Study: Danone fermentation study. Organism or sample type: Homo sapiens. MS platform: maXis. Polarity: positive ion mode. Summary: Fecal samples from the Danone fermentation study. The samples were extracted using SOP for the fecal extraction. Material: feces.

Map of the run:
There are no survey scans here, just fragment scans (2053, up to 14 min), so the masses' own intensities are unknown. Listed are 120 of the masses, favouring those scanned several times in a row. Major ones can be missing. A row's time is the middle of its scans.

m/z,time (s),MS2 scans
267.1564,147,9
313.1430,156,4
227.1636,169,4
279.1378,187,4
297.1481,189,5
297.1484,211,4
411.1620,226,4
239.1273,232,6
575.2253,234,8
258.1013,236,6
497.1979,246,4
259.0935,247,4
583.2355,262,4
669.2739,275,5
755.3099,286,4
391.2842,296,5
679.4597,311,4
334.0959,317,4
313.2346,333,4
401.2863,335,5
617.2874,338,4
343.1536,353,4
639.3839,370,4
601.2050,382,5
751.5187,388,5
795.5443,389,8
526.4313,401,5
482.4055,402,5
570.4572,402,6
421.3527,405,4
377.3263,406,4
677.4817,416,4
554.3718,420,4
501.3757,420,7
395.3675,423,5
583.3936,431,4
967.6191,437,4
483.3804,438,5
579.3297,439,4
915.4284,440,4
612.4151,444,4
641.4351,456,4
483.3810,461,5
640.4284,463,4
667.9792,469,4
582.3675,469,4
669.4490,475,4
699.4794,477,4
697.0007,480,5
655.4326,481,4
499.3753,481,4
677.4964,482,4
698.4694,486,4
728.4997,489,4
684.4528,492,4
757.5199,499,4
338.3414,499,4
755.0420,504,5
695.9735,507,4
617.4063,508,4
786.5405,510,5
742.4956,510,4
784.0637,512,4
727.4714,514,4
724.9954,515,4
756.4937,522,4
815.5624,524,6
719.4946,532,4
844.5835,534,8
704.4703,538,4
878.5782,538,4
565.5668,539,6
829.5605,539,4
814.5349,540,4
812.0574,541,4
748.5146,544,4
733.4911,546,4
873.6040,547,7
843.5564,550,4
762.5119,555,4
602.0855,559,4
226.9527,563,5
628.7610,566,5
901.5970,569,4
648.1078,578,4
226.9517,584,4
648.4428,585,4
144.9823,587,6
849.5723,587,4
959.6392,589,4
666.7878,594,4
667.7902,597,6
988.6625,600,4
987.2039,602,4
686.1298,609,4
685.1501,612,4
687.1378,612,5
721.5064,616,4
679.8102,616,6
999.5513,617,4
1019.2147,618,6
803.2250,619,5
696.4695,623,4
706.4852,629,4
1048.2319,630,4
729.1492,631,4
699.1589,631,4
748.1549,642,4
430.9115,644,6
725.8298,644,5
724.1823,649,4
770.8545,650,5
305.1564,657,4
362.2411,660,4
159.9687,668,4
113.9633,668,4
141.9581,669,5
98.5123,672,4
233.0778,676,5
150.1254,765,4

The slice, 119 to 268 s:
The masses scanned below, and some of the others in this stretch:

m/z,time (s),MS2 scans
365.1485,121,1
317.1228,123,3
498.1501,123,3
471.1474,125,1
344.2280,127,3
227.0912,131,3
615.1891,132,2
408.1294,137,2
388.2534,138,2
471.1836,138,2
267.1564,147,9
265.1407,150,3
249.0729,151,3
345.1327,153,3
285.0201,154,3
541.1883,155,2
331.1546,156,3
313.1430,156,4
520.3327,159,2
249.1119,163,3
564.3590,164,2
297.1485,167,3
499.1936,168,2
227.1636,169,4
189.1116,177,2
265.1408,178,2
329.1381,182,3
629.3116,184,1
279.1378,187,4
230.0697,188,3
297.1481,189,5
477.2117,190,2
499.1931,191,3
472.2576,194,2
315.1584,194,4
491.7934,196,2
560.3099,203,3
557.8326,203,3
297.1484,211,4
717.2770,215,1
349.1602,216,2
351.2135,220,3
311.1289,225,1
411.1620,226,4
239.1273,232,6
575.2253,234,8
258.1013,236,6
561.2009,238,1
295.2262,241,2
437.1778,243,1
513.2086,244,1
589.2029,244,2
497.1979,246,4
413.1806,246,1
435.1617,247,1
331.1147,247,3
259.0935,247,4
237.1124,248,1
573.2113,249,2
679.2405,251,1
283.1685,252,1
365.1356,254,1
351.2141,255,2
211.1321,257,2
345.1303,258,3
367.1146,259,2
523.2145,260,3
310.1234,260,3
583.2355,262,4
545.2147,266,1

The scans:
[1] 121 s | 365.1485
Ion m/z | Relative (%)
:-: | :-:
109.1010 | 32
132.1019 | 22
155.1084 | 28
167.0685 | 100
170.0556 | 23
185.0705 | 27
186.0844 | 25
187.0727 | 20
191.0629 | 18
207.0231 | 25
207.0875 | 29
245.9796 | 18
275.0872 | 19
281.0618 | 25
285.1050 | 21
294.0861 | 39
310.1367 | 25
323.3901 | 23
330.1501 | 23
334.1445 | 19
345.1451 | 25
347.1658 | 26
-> Fragments with one fitting formula: 170.0556 C6H8N3O3+, 132.1019 C6H14NO2+, 109.1010 C8H13+.

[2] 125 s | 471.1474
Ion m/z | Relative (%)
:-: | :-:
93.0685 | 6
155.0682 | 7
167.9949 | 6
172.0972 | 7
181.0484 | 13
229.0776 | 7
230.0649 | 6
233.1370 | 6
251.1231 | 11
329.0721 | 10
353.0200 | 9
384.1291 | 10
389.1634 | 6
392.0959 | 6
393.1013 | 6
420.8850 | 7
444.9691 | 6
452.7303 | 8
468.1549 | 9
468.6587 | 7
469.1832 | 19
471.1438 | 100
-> Precursor loses C6H6 to 393.1013. Fragments with one fitting formula: 172.0972 C8H14NO3+.

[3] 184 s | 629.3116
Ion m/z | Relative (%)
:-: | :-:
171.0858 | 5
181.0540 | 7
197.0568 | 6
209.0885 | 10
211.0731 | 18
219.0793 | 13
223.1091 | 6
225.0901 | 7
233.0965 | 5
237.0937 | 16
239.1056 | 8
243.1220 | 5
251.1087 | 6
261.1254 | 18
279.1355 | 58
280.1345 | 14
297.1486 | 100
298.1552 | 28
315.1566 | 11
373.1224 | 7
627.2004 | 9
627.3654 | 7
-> Ion formula C38H45O8+; adduct and structure open. A better scan would help confirm this.
Peak formulas, by exact mass:
- m/z 298.1552 C19H22O3+•
- m/z 297.1486 C19H21O3+
- m/z 243.1220 C12H19O5+
- m/z 239.1056 C16H15O2+
- m/z 233.0965 C17H13O+
- m/z 225.0901 C15H13O2+
- m/z 219.0793 C16H11O+

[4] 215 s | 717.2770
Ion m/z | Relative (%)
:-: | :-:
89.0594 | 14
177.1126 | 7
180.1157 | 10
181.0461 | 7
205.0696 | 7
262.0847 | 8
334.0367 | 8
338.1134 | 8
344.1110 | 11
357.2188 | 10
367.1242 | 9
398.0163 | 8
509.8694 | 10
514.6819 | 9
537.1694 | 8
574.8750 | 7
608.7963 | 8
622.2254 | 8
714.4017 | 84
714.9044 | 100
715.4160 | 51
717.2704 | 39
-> Fragments with one fitting formula: 89.0594 C4H9O2+.

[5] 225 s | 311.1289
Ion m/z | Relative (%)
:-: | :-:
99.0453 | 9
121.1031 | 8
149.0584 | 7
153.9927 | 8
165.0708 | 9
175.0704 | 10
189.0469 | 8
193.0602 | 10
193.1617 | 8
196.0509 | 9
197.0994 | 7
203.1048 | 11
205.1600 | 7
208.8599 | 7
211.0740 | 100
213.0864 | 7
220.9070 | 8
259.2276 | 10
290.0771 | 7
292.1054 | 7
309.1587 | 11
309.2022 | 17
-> Best ion formula, uncertain: C19H19O4+. A better scan would help confirm this.
Peak formulas, by exact mass:
- m/z 211.0740 C14H11O2+
Structure candidates for C19H18O4 [M+H]+, most likely first:
- O=C1CCc2ccc(O)c(c2)-c2cc(ccc2O)CCC(=O)C1 (in silico): 5%
- O=C1C=CC(O)Cc2ccc(O)c(c2)-c2cc(ccc2O)CC1: 5%
- something else: 90%

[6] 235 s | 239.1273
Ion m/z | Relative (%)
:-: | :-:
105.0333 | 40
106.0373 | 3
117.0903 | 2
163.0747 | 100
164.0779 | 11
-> Likely formula C13H18O4 ([M+H]+, ion C13H19O4+). Likely class: Benzene and substituted derivatives.
Peak formulas, by exact mass:
- m/z 163.0747 C10H11O2+
- m/z 105.0333 C7H5O+

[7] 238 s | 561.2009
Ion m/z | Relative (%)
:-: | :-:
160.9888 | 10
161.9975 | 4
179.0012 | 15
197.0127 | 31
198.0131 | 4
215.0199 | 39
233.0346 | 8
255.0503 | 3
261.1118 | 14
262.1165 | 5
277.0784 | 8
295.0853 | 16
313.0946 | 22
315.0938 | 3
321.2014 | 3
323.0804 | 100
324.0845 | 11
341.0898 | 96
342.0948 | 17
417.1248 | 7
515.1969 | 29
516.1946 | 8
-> Best ion formula, uncertain: C29H29F4N2O5+. A better scan would help confirm this.
Peak formulas, by exact mass:
- m/z 515.1969 C28H27F4N2O3+
- m/z 295.0853 C20H11N2O+
- m/z 160.9888 C5H2FO5+

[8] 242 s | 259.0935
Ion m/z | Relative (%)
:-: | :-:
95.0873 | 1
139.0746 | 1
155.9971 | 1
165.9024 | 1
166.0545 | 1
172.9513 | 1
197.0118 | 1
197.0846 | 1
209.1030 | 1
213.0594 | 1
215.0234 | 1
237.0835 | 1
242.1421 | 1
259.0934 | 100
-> Best ion formula, uncertain: C13H16NaO4+. A better scan would help confirm this.

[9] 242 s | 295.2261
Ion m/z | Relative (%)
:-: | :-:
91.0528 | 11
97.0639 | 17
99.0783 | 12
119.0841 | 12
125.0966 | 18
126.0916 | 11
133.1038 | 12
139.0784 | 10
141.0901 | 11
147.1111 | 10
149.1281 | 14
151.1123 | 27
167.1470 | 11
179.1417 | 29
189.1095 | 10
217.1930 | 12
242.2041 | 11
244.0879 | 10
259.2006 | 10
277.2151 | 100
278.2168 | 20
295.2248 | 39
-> Ion formula C18H31O3+; adduct and structure open.

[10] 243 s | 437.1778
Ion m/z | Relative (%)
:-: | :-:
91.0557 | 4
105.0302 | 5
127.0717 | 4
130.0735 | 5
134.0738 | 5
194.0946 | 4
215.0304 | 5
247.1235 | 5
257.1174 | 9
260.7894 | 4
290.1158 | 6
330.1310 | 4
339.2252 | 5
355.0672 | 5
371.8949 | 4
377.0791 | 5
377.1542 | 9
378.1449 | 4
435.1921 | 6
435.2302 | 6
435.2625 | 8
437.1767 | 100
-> Best ion formula, uncertain: C20H30NaO9+. A better scan would help confirm this.

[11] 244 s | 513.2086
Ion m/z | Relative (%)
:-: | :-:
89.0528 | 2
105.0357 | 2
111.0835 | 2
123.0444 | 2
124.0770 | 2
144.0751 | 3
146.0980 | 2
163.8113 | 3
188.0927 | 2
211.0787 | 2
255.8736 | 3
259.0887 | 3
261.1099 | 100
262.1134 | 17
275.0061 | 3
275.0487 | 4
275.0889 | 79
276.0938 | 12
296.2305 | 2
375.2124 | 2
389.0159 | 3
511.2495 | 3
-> Likely formula C26H34O9 ([M+Na]+, ion C26H34NaO9+).
Peak formulas, by exact mass:
- m/z 275.0889 C13H16NaO5+
- m/z 261.1099 C13H18NaO4+

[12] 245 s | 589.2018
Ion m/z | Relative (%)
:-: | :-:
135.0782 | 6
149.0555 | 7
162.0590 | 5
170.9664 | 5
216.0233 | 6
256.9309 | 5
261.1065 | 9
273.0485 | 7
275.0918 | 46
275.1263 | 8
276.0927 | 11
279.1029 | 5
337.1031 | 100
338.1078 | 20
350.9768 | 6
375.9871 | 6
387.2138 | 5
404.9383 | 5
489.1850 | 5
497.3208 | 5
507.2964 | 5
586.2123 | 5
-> Ranked ion formulas (unconfirmed): C28H33N2O12+ 0.10.

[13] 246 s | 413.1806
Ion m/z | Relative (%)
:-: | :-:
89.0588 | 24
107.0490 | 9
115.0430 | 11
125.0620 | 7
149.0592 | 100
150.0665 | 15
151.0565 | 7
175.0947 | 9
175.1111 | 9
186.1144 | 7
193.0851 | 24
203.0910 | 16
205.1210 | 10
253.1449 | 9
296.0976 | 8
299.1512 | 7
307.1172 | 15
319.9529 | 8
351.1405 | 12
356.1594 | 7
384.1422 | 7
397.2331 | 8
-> Best ion formula, uncertain: C21H25N4O5+. A better scan would help confirm this.
Peak formulas, by exact mass:
- m/z 356.1594 C19H22N3O4+
- m/z 307.1172 C17H15N4O2+
- m/z 253.1449 C15H17N4+
- m/z 203.0910 C9H15O5+
- m/z 193.0851 C11H13O3+
- m/z 175.1111 C12H15O+
- m/z 150.0665 C7H8N3O+
- m/z 149.0592 C9H9O2+
- m/z 107.0490 C7H7O+

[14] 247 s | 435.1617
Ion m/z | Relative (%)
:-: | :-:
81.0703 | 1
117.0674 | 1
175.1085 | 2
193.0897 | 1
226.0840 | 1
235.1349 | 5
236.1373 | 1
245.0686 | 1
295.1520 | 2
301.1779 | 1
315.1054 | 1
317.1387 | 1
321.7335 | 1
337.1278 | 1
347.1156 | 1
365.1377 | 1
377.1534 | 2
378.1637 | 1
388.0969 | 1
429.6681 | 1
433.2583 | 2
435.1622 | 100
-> Best ion formula, uncertain: C20H28NaO9+. A better scan would help confirm this.

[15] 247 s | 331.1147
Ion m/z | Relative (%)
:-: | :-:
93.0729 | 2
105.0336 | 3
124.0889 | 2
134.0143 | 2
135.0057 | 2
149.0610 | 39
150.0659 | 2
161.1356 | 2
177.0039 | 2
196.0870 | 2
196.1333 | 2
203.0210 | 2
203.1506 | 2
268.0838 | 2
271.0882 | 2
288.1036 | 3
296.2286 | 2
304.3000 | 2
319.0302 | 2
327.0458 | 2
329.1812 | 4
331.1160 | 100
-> Best ion formula, uncertain: C16H20NaO6+. A better scan would help confirm this.

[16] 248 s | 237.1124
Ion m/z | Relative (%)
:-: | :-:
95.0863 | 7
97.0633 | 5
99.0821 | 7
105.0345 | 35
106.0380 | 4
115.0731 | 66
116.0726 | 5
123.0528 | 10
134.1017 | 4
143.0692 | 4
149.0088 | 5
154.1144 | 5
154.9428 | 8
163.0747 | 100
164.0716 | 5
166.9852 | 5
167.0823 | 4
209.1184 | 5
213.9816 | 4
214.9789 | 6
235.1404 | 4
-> Ion formula C13H17O4+; adduct and structure open. A better scan would help confirm this.

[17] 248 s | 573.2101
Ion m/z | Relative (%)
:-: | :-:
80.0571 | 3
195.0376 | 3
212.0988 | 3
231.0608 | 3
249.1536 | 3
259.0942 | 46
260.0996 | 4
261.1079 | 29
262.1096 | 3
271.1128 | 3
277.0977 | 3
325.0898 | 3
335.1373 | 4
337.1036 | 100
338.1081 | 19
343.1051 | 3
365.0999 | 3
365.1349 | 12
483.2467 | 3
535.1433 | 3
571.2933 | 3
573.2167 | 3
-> Ranked ion formulas (unconfirmed): C25H37N2O11S+ 0.08.

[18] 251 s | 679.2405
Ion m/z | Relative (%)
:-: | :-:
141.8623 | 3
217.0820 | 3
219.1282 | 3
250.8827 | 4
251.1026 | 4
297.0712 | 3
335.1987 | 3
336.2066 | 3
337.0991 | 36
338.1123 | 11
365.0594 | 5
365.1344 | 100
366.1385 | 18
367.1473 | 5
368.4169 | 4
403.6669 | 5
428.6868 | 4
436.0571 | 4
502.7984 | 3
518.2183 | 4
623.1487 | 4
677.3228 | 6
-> Best ion formula, uncertain: C35H35N8O5S+. A better scan would help confirm this.
Peak formulas, by exact mass:
- m/z 338.1123 C18H16N3O4+
Structure candidates for C35H34N8O5S [M+H]+, most likely first:
- [C-]#[N+]C(=Cc1cc2c(s1)-c1ccc(N(C)CCOC(=O)NCc3ccc(COc4nc(N)nc5nc[nH]c45)cc3)cc1C2(C)C)C(=O)OC: 13%
- COC(=O)C(C#N)=Cc1cc2c(s1)-c1ccc(N(C)CCOC(=O)NCc3ccc(COc4nc(N)nc5nc[nH]c45)cc3)cc1C2(C)C: 6%
- something else: 81%

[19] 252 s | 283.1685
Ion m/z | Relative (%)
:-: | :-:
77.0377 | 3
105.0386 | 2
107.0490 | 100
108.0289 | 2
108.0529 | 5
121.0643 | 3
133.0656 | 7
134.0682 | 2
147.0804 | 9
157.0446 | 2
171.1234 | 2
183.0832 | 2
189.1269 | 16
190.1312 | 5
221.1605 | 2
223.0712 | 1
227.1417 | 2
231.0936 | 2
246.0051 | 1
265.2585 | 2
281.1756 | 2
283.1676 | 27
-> Ion formula C19H23O2+; adduct and structure open.
Peak formulas, by exact mass:
- m/z 283.1676 precursor
- m/z 189.1269 C13H17O+
- m/z 147.0804 C10H11O+
- m/z 133.0656 C9H9O+
- m/z 107.0490 C7H7O+
Structure candidates for C19H24O3 [M+H-H2O]+, most likely first:
- Centrolobol, Oc1ccc(CCCCC(O)CCc2ccc(O)cc2)cc1: 10%
- something else: 90%

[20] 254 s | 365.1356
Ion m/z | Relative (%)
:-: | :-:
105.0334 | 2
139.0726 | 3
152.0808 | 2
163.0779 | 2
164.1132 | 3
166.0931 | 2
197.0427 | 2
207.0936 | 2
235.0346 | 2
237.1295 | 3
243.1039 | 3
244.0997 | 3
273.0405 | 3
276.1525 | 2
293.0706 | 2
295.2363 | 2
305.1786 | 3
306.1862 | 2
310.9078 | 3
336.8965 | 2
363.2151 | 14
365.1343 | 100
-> Best ion formula, uncertain: C20H22NaO5+. A better scan would help confirm this.

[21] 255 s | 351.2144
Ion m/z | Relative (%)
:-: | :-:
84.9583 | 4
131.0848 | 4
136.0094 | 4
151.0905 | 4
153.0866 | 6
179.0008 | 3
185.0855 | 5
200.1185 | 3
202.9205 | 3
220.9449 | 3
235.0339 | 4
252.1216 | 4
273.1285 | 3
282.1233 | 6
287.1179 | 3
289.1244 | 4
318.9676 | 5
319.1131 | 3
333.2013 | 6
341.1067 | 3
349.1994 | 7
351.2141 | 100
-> Best ion formula, uncertain: C20H31O5+. A better scan would help confirm this.

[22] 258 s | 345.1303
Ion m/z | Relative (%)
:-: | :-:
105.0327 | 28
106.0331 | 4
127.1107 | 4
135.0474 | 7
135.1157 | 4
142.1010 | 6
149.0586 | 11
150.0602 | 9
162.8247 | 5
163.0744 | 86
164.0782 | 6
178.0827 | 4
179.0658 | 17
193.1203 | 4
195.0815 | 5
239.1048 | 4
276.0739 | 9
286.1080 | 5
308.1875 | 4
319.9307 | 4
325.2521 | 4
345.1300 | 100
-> Best ion formula, uncertain: C17H22NaO6+.
Peak formulas, by exact mass:
- m/z 345.1300 precursor
- m/z 239.1048 C14H16NaO2+
- m/z 193.1203 C10H18NaO2+
- m/z 163.0744 C10H11O2+
- m/z 149.0586 C9H9O2+
- m/z 135.1157 C10H15+
- m/z 127.1107 C8H15O+
- m/z 105.0327 C7H5O+

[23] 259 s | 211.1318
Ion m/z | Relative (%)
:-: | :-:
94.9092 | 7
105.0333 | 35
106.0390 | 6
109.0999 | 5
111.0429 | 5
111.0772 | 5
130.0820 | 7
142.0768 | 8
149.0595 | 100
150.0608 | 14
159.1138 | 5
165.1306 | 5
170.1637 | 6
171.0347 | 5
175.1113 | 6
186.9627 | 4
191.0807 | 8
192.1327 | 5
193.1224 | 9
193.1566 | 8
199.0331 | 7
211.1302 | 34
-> Likely formula C12H18O3 ([M+H]+, ion C12H19O3+). A better scan would help confirm this.
Peak formulas, by exact mass:
- m/z 211.1302 precursor
- m/z 193.1224 C12H17O2+
- m/z 175.1113 C12H15O+
- m/z 149.0595 C9H9O2+
- m/z 105.0333 C7H5O+

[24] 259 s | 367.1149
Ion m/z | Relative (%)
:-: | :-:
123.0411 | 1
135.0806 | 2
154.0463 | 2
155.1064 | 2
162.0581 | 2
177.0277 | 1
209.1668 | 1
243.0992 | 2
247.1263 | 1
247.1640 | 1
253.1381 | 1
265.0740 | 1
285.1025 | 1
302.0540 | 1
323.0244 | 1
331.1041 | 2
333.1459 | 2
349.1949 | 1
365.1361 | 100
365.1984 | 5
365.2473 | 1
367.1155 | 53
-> Best ion formula, uncertain: C19H20NaO6+. A better scan would help confirm this. Some main peaks are unassigned, so the spectrum may be mixed.

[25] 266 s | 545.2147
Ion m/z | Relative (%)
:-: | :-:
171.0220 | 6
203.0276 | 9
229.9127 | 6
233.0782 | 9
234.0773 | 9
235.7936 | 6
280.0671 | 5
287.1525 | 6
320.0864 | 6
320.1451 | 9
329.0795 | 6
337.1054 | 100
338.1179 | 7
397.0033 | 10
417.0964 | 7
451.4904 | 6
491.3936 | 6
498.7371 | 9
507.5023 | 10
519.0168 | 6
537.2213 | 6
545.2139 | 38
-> No annotation.

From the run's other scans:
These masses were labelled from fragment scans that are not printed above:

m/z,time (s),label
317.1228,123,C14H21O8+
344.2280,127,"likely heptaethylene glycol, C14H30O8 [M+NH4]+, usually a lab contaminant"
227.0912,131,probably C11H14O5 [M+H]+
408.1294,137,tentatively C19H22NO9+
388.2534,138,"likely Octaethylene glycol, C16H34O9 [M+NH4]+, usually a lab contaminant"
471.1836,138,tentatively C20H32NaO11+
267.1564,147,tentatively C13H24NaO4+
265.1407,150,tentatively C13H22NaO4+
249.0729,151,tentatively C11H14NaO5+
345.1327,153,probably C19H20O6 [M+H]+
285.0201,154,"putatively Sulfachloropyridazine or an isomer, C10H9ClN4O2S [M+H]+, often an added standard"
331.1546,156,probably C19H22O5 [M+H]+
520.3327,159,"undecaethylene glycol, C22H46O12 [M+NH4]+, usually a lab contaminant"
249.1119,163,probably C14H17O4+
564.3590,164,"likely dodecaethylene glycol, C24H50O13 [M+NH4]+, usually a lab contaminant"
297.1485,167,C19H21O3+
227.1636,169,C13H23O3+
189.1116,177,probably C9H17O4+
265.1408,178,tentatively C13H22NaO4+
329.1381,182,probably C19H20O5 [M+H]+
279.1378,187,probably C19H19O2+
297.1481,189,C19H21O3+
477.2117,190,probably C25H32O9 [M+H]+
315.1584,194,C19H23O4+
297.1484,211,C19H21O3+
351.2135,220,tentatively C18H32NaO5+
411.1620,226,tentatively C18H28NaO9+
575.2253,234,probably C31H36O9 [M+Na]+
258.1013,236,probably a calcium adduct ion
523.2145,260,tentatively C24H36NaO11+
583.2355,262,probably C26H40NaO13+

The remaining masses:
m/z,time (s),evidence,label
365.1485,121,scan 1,unlabelled
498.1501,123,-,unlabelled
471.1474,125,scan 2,unlabelled
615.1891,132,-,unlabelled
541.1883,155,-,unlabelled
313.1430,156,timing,probably [M+H-H2O]+ of the molecule that gives 331.1546 (C19H22O5)
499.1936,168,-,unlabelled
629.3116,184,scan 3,probably C38H45O8+
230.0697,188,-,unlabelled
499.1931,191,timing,probably [M+Na]+ of the molecule that gives 477.2117 (C25H32O9)
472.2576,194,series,"probably a PEG-type polymer or detergent, in a series with steps of C2H4O"
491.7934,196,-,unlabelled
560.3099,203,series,"probably a PEG-type polymer or detergent, in a series with steps of C2H4O"
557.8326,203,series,"probably a PEG-type polymer or detergent, in a series with steps of C2H4O"
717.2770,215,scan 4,unlabelled
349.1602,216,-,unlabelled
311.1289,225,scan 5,tentatively C19H19O4+
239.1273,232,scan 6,probably C13H18O4 [M+H]+
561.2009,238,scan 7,tentatively C29H29F4N2O5+
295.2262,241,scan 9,probably C18H31O3+
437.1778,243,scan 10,tentatively C20H30NaO9+
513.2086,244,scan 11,probably C26H34O9 [M+Na]+
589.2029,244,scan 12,unlabelled
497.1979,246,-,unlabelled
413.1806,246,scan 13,tentatively C21H25N4O5+
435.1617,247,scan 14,tentatively C20H28NaO9+
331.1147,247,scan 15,tentatively C16H20NaO6+
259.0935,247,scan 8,tentatively C13H16NaO4+
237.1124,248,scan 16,probably C13H17O4+
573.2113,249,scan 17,unlabelled
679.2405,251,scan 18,tentatively C35H35N8O5S+
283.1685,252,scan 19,C19H23O2+
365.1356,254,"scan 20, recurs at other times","tentatively C20H22NaO5+ (perhaps background, or a peak's tail)"
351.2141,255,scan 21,tentatively C20H31O5+
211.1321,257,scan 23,probably C12H18O3 [M+H]+
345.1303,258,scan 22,tentatively C17H22NaO6+
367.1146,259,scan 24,tentatively C19H20NaO6+ (the spectrum may be mixed)
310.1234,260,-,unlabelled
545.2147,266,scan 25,unlabelled

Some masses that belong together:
- At 156 s, 2 masses probably come from one molecule, C19H22O5: 331.1546 [M+H]+ and 313.1430 [M+H-H2O]+.
- At 190 s, 2 masses probably come from one molecule, C25H32O9: 477.2117 [M+H]+ and 499.1931 [M+Na]+.